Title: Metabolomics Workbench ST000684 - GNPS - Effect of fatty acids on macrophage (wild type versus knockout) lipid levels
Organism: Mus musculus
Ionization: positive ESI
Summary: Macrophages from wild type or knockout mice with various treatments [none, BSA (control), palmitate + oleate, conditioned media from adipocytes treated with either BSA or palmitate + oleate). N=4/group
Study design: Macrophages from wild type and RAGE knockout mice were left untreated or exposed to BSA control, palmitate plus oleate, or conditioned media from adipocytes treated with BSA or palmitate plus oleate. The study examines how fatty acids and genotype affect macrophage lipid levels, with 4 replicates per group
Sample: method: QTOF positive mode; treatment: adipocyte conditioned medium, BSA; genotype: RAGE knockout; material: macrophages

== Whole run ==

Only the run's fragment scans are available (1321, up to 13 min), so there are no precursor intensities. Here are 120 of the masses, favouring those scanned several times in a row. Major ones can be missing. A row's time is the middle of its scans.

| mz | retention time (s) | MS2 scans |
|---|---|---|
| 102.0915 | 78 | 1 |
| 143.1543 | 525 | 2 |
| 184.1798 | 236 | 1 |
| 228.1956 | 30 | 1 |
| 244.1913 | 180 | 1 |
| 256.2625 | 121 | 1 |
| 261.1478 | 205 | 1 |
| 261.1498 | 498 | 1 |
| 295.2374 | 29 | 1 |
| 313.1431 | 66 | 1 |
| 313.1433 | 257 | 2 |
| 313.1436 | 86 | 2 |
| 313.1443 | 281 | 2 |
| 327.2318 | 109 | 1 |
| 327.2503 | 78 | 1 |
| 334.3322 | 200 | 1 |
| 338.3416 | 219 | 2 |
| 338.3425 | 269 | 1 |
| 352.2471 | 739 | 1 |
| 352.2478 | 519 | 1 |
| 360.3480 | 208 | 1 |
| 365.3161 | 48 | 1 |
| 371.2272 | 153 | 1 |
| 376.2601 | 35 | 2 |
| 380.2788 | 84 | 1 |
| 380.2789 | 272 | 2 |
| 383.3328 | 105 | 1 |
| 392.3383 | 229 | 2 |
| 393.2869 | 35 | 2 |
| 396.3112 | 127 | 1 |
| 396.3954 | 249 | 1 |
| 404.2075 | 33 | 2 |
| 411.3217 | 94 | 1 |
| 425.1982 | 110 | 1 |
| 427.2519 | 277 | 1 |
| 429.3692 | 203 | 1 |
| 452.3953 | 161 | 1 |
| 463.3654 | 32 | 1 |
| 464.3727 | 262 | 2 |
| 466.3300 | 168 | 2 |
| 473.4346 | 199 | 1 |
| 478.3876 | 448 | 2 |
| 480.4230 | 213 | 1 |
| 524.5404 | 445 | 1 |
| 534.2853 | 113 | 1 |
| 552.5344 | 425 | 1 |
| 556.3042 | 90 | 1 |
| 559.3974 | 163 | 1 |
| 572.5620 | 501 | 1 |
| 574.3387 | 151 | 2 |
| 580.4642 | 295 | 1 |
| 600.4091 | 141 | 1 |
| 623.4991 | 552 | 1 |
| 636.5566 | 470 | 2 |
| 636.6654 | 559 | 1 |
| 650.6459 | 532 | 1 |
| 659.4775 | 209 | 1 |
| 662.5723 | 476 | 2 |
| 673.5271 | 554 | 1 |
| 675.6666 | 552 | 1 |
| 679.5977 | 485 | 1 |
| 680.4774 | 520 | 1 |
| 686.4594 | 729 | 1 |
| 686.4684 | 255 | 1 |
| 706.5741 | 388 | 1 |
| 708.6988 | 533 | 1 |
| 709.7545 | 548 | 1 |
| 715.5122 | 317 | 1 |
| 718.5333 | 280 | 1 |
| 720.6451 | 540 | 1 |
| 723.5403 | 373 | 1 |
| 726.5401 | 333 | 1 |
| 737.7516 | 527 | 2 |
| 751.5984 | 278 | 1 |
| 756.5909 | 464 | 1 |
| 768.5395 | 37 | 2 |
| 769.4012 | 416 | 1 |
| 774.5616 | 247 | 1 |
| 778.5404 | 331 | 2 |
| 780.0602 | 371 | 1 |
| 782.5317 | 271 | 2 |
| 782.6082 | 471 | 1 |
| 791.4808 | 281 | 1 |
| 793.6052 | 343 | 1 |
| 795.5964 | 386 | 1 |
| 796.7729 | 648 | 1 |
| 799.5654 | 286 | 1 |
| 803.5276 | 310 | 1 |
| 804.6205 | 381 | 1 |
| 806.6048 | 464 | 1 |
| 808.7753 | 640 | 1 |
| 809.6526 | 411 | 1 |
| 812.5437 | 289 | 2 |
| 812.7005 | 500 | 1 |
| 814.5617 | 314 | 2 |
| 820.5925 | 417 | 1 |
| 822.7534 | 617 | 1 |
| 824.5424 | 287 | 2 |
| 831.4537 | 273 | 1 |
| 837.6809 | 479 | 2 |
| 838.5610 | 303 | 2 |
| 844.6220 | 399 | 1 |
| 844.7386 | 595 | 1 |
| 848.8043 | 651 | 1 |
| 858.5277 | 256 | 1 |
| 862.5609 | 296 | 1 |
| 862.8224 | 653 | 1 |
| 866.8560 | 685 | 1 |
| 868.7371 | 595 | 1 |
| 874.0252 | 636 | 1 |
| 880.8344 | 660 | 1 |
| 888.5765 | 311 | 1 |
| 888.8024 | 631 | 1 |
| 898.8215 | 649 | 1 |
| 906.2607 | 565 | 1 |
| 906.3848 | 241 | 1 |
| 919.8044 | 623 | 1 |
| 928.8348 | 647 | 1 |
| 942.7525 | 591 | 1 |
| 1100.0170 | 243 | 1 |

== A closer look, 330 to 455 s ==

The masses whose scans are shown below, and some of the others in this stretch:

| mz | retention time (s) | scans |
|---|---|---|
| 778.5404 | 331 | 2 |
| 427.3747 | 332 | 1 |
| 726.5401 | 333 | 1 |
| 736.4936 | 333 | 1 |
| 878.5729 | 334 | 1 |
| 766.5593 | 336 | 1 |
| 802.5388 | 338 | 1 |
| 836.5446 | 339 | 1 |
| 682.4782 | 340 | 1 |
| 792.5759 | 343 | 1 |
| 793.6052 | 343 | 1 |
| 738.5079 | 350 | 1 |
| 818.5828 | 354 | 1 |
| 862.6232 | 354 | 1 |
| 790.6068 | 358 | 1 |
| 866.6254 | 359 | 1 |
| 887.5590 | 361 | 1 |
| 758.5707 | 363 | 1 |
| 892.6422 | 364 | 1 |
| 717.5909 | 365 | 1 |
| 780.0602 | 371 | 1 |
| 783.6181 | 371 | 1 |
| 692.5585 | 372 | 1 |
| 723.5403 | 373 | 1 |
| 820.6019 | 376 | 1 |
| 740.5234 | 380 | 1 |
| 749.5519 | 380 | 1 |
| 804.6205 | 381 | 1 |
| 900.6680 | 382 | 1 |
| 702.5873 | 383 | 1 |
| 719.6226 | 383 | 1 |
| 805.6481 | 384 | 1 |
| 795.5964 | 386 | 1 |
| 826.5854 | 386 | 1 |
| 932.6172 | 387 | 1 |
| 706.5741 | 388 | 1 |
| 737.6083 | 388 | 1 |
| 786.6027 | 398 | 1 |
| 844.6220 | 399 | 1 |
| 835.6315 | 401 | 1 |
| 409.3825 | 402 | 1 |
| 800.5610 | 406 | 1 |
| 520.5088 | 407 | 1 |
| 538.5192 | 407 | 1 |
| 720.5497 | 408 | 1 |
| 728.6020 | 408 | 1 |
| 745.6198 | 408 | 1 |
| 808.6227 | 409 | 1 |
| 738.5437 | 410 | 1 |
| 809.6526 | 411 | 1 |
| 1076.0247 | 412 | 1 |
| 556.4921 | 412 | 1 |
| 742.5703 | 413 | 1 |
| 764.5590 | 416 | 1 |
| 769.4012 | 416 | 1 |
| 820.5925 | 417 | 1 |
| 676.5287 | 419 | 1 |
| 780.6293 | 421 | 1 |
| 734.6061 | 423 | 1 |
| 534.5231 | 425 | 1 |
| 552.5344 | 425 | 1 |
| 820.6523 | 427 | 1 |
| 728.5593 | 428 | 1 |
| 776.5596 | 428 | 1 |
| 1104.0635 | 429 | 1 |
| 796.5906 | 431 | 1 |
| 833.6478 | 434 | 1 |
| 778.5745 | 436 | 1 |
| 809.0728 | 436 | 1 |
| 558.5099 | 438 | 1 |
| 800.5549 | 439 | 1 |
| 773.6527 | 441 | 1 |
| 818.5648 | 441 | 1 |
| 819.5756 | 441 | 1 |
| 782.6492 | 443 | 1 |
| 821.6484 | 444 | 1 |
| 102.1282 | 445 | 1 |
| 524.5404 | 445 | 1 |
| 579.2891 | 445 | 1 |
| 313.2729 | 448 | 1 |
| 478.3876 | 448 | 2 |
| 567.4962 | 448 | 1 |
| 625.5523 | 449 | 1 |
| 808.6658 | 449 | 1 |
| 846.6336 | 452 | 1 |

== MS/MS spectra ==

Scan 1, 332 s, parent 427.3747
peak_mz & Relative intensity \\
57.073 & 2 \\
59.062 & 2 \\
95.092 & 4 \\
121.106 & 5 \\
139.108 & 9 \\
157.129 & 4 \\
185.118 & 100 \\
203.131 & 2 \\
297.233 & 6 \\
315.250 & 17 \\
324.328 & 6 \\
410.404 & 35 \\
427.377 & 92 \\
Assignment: Ion C26H51O4+, likely [M+H]+ of C26H50O4; structure open. Class: Fatty Acyls.
Annotated peaks:
  185.118: C10H17O3+
  427.377: precursor

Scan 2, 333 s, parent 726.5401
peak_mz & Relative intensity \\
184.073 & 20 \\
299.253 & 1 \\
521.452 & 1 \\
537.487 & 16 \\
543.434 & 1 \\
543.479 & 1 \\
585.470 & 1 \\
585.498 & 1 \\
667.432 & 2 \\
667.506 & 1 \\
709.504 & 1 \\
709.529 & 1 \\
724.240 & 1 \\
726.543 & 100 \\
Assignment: Formula only (level 4): ion C41H77NO7P+; adduct uncertain.
Annotated peaks:
  184.073: C5H15NO4P+
  537.487: C34H65O4+ (C7H12NO3P lost)
  726.543: precursor

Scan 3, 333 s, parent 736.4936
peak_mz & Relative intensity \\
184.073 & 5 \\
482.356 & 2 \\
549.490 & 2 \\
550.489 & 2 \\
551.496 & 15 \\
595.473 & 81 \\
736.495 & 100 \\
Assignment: Ion formula C41H71NO8P+; adduct and structure open. Class: Glycerophospholipids.
Annotated peaks:
  184.073: C5H15NO4P+
  595.473: C39H63O4+ (C2H8NO4P lost)
  736.495: precursor

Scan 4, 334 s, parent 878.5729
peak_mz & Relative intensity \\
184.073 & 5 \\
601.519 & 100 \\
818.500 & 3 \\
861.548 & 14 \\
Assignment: Lipid: PI 36:3 (C45H81O13P, [M+NH4]+). Only the total of carbons and double bonds is known.
Annotated peaks:
  601.519: C39H69O4+
  861.548: C45H82O13P+ (NH3 lost)

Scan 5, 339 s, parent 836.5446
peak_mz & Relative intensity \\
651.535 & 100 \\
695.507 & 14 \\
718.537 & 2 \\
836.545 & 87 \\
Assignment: phosphatidylserine; PS 40:6; C46H78NO10P; [M+H]+.

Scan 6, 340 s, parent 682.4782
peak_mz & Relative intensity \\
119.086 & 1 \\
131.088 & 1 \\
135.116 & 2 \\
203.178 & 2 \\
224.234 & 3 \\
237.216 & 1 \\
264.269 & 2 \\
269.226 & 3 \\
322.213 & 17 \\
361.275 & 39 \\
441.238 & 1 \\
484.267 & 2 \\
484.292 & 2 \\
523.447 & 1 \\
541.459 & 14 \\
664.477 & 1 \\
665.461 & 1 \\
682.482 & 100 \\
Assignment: Ion formula probably C38H69NO7P+.
Annotated peaks:
  135.116: C10H15+
  264.269: C18H34N+
  269.226: C20H29+
  322.213: C15H33NO4P+
  361.275: C23H37O3+
  541.459: C36H61O3+ (C2H8NO4P lost)
  682.482: precursor

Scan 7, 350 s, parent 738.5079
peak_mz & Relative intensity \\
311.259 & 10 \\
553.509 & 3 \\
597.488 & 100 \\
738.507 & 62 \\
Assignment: Ion formula probably C41H73NO8P+.
Annotated peaks:
  311.259: C19H35O3+
  597.488: C39H65O4+ (C2H8NO4P lost)
  738.507: precursor

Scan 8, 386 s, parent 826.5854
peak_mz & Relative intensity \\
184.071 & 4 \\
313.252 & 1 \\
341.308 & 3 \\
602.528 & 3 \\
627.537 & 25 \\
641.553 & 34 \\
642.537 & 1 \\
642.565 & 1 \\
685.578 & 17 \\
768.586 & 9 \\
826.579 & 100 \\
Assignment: A weak lead: PS O-40:5, C46H82NO9P, [M+H]+. What was isolated is the M+2 isotope of that ion.

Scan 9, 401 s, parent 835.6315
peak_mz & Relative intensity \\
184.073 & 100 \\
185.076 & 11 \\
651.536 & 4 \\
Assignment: Ion C48H88N2O7P+, likely [M+NH4]+ of C48H84NO7P; structure open.
Annotated peaks:
  184.073: C5H15NO4P+

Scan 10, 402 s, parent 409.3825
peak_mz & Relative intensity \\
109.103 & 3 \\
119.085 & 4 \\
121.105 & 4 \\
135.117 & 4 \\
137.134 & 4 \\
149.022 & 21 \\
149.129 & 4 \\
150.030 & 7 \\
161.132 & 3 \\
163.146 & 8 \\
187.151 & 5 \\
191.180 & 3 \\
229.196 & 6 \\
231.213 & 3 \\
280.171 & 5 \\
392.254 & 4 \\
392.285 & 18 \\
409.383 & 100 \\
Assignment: Small ions: 161.132 C12H17+, 135.117 C10H15+, 119.085 C9H11+. No formula scored well. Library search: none.

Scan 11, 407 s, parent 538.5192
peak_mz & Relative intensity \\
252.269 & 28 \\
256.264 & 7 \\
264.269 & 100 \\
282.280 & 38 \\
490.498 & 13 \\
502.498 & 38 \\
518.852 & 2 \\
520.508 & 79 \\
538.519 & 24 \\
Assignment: The fragments point to ceramide: Cer 18:1;O2/16:0, C34H67NO3, [M+H]+.
Annotated peaks:
  252.269: C17H34N+
  256.264: C16H34NO+
  264.269: C18H34N+
  282.280: C18H36NO+
  490.498: C33H64NO+ (CH4O2 lost)
  502.498: C34H64NO+ (2 H2O lost)
  520.508: C34H66NO2+ (H2O lost)
  538.519: precursor

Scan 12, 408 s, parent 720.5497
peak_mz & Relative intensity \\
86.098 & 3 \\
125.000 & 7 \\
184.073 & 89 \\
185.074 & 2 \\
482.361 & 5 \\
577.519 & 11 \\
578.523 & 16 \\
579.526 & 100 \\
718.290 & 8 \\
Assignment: Ion formula probably C39H79NO8P+. This scan alone may not settle the call.
Annotated peaks:
  125.000: C2H6O4P+
  184.073: C5H15NO4P+
  482.361: C24H53NO6P+
  577.519: C37H69O4+

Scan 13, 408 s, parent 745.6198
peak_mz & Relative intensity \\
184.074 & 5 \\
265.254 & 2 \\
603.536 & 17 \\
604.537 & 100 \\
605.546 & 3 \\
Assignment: Ion formula probably C42H86N2O6P+.

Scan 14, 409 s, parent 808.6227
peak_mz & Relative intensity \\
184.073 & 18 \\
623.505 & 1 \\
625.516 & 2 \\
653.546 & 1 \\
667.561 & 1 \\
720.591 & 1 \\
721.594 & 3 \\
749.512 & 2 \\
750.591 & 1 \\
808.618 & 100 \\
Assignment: Ion formula probably C47H87NO7P+. Class: Glycerophospholipids.
Annotated peaks:
  184.073: C5H15NO4P+
  808.618: precursor

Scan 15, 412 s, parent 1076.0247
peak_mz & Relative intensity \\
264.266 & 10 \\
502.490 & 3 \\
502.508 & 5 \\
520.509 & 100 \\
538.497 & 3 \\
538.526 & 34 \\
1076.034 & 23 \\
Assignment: Comes out with scan 11, and together they fit one molecule, C34H67NO3, as [M+H]+ there and [2M+H]+ here. That would make the ion C68H135N2O6+.

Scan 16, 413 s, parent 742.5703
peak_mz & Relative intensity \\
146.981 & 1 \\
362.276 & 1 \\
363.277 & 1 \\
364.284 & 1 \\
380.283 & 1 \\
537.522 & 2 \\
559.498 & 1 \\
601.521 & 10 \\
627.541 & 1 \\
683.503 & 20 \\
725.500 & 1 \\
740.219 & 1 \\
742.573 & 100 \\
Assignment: Ion formula probably C40H82NNaO7P+.

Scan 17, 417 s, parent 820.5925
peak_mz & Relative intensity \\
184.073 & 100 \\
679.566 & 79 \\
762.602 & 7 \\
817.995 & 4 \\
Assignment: Ion formula probably C47H83NO8P+.
Annotated peaks:
  184.073: C5H15NO4P+
  679.566: C45H75O4+ (C2H8NO4P lost)

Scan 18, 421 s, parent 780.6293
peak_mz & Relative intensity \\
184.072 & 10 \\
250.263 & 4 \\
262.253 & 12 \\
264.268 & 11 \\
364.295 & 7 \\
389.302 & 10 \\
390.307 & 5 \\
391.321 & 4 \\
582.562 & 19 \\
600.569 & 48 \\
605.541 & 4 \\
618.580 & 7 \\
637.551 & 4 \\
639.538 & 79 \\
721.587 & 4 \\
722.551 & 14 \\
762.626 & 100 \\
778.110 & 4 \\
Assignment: Ion formula probably C44H87NNaO8+.
Annotated peaks:
  262.253: C18H32N+
  389.302: C23H42NaO3+
  600.569: C38H75NNaO2+ (C6H12O6 lost)
  618.580: C38H77NNaO3+ (C6H10O5 lost)
  639.538: C42H71O4+
  722.551: C40H77NNaO8+ (C4H10 lost)
  762.626: C44H85NNaO7+ (H2O lost)

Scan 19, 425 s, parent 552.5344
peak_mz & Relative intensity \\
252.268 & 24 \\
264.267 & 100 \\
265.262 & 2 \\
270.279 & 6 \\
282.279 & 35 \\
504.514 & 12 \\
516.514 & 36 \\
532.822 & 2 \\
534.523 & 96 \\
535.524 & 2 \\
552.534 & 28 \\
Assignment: [M+H]+ of Cer 18:1;O2/17:0, C35H69NO3 (rule-based lipid annotation).
Annotated peaks:
  252.268: C17H34N+
  264.267: C18H34N+
  270.279: C17H36NO+
  282.279: C18H36NO+
  504.514: C34H66NO+ (CH4O2 lost)
  516.514: C35H66NO+ (2 H2O lost)
  534.523: C35H68NO2+ (H2O lost)
  552.534: precursor

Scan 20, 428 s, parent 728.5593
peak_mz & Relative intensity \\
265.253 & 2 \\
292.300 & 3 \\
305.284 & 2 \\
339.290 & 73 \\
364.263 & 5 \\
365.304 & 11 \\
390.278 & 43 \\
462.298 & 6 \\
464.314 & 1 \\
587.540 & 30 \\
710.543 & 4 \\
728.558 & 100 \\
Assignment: A weak lead: PE O-36:3, C41H78NO7P, [M+H]+.
Annotated peaks:
  339.290: C21H39O3+
  365.304: C23H41O3+
  462.298: C23H45NO6P+
  587.540: C39H71O3+ (C2H8NO4P lost)
  710.543: C41H77NO6P+ (H2O lost)
  728.558: precursor

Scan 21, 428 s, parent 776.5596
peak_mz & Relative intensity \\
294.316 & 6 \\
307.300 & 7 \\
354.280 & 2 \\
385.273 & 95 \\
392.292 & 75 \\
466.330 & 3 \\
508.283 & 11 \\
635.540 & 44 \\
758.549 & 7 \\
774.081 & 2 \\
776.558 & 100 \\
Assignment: A weak lead: PE O-40:7, C45H78NO7P, [M+H]+.
Annotated peaks:
  294.316: C20H40N+
  307.300: C21H39O+
  508.283: C27H43NO6P+
  635.540: C43H71O3+ (C2H8NO4P lost)
  758.549: C45H77NO6P+ (H2O lost)
  776.558: precursor

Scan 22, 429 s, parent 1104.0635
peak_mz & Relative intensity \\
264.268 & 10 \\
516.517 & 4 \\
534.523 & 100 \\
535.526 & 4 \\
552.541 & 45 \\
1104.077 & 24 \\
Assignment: Comes out with scan 19, and together they fit one molecule, C35H69NO3, as [M+H]+ there and [2M+H]+ here. The ion is then C70H139N2O6+.

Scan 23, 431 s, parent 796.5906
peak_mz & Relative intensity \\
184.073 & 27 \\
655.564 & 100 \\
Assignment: No formula scored well. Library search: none.

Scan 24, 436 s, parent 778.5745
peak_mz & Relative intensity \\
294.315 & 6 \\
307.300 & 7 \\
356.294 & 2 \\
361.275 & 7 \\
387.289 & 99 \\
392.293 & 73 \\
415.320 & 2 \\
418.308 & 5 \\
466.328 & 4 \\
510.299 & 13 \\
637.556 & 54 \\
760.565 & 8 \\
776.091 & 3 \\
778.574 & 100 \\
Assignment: A weak lead: PE O-40:6, C45H80NO7P, [M+H]+.
Annotated peaks:
  294.315: C20H40N+
  307.300: C21H39O+
  361.275: C23H37O3+
  387.289: C25H39O3+
  510.299: C27H45NO6P+
  637.556: C43H73O3+ (C2H8NO4P lost)
  760.565: C45H79NO6P+ (H2O lost)
  778.574: precursor

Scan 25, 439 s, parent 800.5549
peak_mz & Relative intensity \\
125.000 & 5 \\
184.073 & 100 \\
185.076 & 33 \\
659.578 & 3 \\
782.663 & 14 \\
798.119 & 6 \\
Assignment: Comes out with scan 24, and together they fit one molecule, C45H80NO7P, as [M+H]+ there and [M+Na]+ here. That would make the ion C45H80NNaO7P+.

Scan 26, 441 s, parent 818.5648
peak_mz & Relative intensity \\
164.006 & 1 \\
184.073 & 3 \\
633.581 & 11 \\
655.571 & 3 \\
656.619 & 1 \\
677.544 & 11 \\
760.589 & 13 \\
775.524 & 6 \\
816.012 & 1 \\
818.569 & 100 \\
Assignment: Ion formula probably C45H82NNaO8P+. Class: Glycerophospholipids.
Annotated peaks:
  677.544: C43H74NaO4+ (C2H8NO4P lost)
  775.524: C43H77NaO8P+ (C2H5N lost)
  818.569: precursor

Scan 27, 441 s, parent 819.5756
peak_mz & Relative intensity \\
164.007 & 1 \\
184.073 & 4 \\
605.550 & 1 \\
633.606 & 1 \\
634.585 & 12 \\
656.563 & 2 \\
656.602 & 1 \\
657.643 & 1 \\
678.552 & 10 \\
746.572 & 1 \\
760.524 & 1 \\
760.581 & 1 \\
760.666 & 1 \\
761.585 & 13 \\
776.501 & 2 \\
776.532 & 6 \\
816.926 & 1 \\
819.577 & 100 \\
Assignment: Ion formula probably C45H82NNaO8P+. What was isolated is the M+1 isotope of that ion.

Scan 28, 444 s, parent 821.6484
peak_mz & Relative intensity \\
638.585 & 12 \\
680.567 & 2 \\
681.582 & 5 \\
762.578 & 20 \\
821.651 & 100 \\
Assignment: Probably SM 41:2;O2, C46H91N2O6P, as [M+Na]+.
Annotated peaks:
  762.578: C43H82NNaO6P+ (C3H9N lost)
  821.651: precursor

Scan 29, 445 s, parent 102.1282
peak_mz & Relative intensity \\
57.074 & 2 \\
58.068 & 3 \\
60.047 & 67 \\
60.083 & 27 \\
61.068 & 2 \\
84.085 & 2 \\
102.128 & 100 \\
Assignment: Ion formula probably C6H16N+.

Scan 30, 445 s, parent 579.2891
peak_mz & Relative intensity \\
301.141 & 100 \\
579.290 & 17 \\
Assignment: Ion formula C32H44NaO8+; adduct and structure open. This scan alone may not settle the call.

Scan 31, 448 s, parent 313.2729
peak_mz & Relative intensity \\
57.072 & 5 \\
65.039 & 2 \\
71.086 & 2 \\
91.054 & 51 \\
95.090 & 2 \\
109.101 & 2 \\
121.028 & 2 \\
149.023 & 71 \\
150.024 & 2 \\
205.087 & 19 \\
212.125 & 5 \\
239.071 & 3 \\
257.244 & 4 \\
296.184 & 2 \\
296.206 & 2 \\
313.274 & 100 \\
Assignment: Ion formula C19H37O3+; adduct and structure open. Possibly formed in the source.

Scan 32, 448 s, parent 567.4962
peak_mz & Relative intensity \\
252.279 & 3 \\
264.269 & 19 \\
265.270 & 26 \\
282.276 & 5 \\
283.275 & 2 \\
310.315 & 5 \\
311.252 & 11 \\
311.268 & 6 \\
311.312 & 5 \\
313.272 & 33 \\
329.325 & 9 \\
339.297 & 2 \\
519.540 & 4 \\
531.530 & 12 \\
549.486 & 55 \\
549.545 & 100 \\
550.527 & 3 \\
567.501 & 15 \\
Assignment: Ion formula probably C35H67O5+. This scan alone may not settle the call.

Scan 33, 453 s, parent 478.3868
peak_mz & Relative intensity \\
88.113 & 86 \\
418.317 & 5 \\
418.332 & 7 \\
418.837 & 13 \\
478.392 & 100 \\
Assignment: Ion formula C29H52NO4+; adduct and structure open. This scan alone may not settle the call.

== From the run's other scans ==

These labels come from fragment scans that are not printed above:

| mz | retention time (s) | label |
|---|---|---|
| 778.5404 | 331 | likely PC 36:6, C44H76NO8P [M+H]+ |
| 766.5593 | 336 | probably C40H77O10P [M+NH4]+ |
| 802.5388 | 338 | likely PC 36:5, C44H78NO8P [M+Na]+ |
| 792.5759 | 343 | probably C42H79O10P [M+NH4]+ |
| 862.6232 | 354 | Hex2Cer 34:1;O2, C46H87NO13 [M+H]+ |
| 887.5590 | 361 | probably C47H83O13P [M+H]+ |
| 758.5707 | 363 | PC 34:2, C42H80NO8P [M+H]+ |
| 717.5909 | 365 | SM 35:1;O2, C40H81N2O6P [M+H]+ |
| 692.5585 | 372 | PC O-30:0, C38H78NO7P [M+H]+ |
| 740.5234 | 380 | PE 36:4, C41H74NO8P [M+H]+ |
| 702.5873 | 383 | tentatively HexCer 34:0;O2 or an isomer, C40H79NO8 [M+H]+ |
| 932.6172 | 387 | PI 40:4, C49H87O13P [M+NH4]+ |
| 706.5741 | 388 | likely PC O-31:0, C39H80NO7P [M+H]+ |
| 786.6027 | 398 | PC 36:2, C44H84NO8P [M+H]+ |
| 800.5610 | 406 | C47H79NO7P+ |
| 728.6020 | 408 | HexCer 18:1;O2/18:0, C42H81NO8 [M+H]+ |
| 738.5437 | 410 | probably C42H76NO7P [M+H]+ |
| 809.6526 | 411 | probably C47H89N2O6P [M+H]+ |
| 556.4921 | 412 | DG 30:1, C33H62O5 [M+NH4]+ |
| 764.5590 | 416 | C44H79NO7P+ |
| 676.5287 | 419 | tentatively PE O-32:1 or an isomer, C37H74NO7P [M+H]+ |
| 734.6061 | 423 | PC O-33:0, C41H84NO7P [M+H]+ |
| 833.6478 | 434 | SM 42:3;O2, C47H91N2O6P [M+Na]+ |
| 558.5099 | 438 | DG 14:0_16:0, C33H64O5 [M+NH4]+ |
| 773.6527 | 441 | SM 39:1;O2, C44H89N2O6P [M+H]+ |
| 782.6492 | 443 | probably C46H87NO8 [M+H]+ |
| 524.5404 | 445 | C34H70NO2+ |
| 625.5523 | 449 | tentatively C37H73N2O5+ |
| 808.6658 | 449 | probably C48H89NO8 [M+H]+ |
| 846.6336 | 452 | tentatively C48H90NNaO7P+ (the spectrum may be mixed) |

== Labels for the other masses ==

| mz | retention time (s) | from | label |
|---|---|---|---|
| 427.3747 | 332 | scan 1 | probably C26H50O4 [M+H]+ |
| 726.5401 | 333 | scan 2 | C41H77NO7P+ |
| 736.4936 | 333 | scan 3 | C41H71NO8P+ |
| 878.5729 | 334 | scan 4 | PI 36:3, C45H81O13P [M+NH4]+ |
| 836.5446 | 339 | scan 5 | PS 40:6, C46H78NO10P [M+H]+ |
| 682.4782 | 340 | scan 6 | tentatively C38H69NO7P+ |
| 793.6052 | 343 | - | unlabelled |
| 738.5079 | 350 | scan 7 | tentatively C41H73NO8P+ |
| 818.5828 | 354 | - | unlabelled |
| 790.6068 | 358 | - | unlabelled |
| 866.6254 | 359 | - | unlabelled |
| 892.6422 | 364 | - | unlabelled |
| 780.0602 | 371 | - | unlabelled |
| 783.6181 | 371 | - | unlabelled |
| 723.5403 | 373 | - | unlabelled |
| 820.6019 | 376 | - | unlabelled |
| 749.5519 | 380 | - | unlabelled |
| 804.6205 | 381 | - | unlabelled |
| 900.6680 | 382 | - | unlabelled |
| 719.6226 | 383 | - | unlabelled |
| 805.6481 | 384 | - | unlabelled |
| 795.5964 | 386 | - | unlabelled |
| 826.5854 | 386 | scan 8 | perhaps an isotope peak of C46H83NO9P+ |
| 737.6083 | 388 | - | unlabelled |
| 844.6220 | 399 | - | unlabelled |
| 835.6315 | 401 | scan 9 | probably C48H84NO7P [M+NH4]+ |
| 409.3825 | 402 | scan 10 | unlabelled |
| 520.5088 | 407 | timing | probably [M+H-H2O]+ of the molecule that gives 538.5192 (Cer 18:1;O2/16:0) |
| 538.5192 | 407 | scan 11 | Cer 18:1;O2/16:0, C34H67NO3 [M+H]+ |
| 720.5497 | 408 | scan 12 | tentatively C39H79NO8P+ |
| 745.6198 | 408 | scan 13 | tentatively C42H86N2O6P+ |
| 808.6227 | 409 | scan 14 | tentatively C47H87NO7P+ |
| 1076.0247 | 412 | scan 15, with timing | probably [2M+H]+ of the molecule that gives 538.5192 (Cer 18:1;O2/16:0) |
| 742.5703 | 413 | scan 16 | tentatively C40H82NNaO7P+ |
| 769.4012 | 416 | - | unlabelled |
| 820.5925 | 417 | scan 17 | tentatively C47H83NO8P+ |
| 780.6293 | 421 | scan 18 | tentatively C44H87NNaO8+ |
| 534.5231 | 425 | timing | probably [M+H-H2O]+ of the molecule that gives 552.5344 (Cer 18:1;O2/17:0) |
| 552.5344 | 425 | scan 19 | Cer 18:1;O2/17:0, C35H69NO3 [M+H]+ |
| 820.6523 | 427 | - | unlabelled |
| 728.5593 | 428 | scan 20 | tentatively PE O-36:3, C41H78NO7P [M+H]+ |
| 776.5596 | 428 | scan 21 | tentatively PE O-40:7, C45H78NO7P [M+H]+ |
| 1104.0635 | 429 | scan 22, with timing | probably [2M+H]+ of the molecule that gives 552.5344 (Cer 18:1;O2/17:0) |
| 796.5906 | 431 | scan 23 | unlabelled |
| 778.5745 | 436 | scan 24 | tentatively PE O-40:6, C45H80NO7P [M+H]+ |
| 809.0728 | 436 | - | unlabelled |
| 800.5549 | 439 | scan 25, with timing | probably [M+Na]+ of the molecule that gives 778.5745 (tentatively PE O-40:6) |
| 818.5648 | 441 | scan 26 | tentatively C45H82NNaO8P+ |
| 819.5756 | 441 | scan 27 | perhaps an isotope peak of C45H82NNaO8P+ |
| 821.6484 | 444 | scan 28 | likely SM 41:2;O2, C46H91N2O6P [M+Na]+ |
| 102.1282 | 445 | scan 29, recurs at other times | tentatively C6H16N+ (perhaps background, or a peak's tail) |
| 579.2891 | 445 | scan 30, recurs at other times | probably C32H44NaO8+ (perhaps background, or a peak's tail) |
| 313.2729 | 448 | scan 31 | probably C19H37O3+ |
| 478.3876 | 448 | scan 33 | probably C29H52NO4+ |
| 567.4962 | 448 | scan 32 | tentatively C35H67O5+ |

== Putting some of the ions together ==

- At 407 s, 3 masses probably come from one molecule, Cer 18:1;O2/16:0 (C34H67NO3): 538.5192 [M+H]+, 520.5088 [M+H-H2O]+ and 1076.0247 [2M+H]+.
- At 425 s, 3 masses probably come from one molecule, Cer 18:1;O2/17:0 (C35H69NO3): 552.5344 [M+H]+, 534.5231 [M+H-H2O]+ and 1104.0635 [2M+H]+.
- At 436 s, 2 masses probably come from one molecule, tentatively PE O-40:6 (C45H80NO7P): 778.5745 [M+H]+ and 800.5549 [M+Na]+.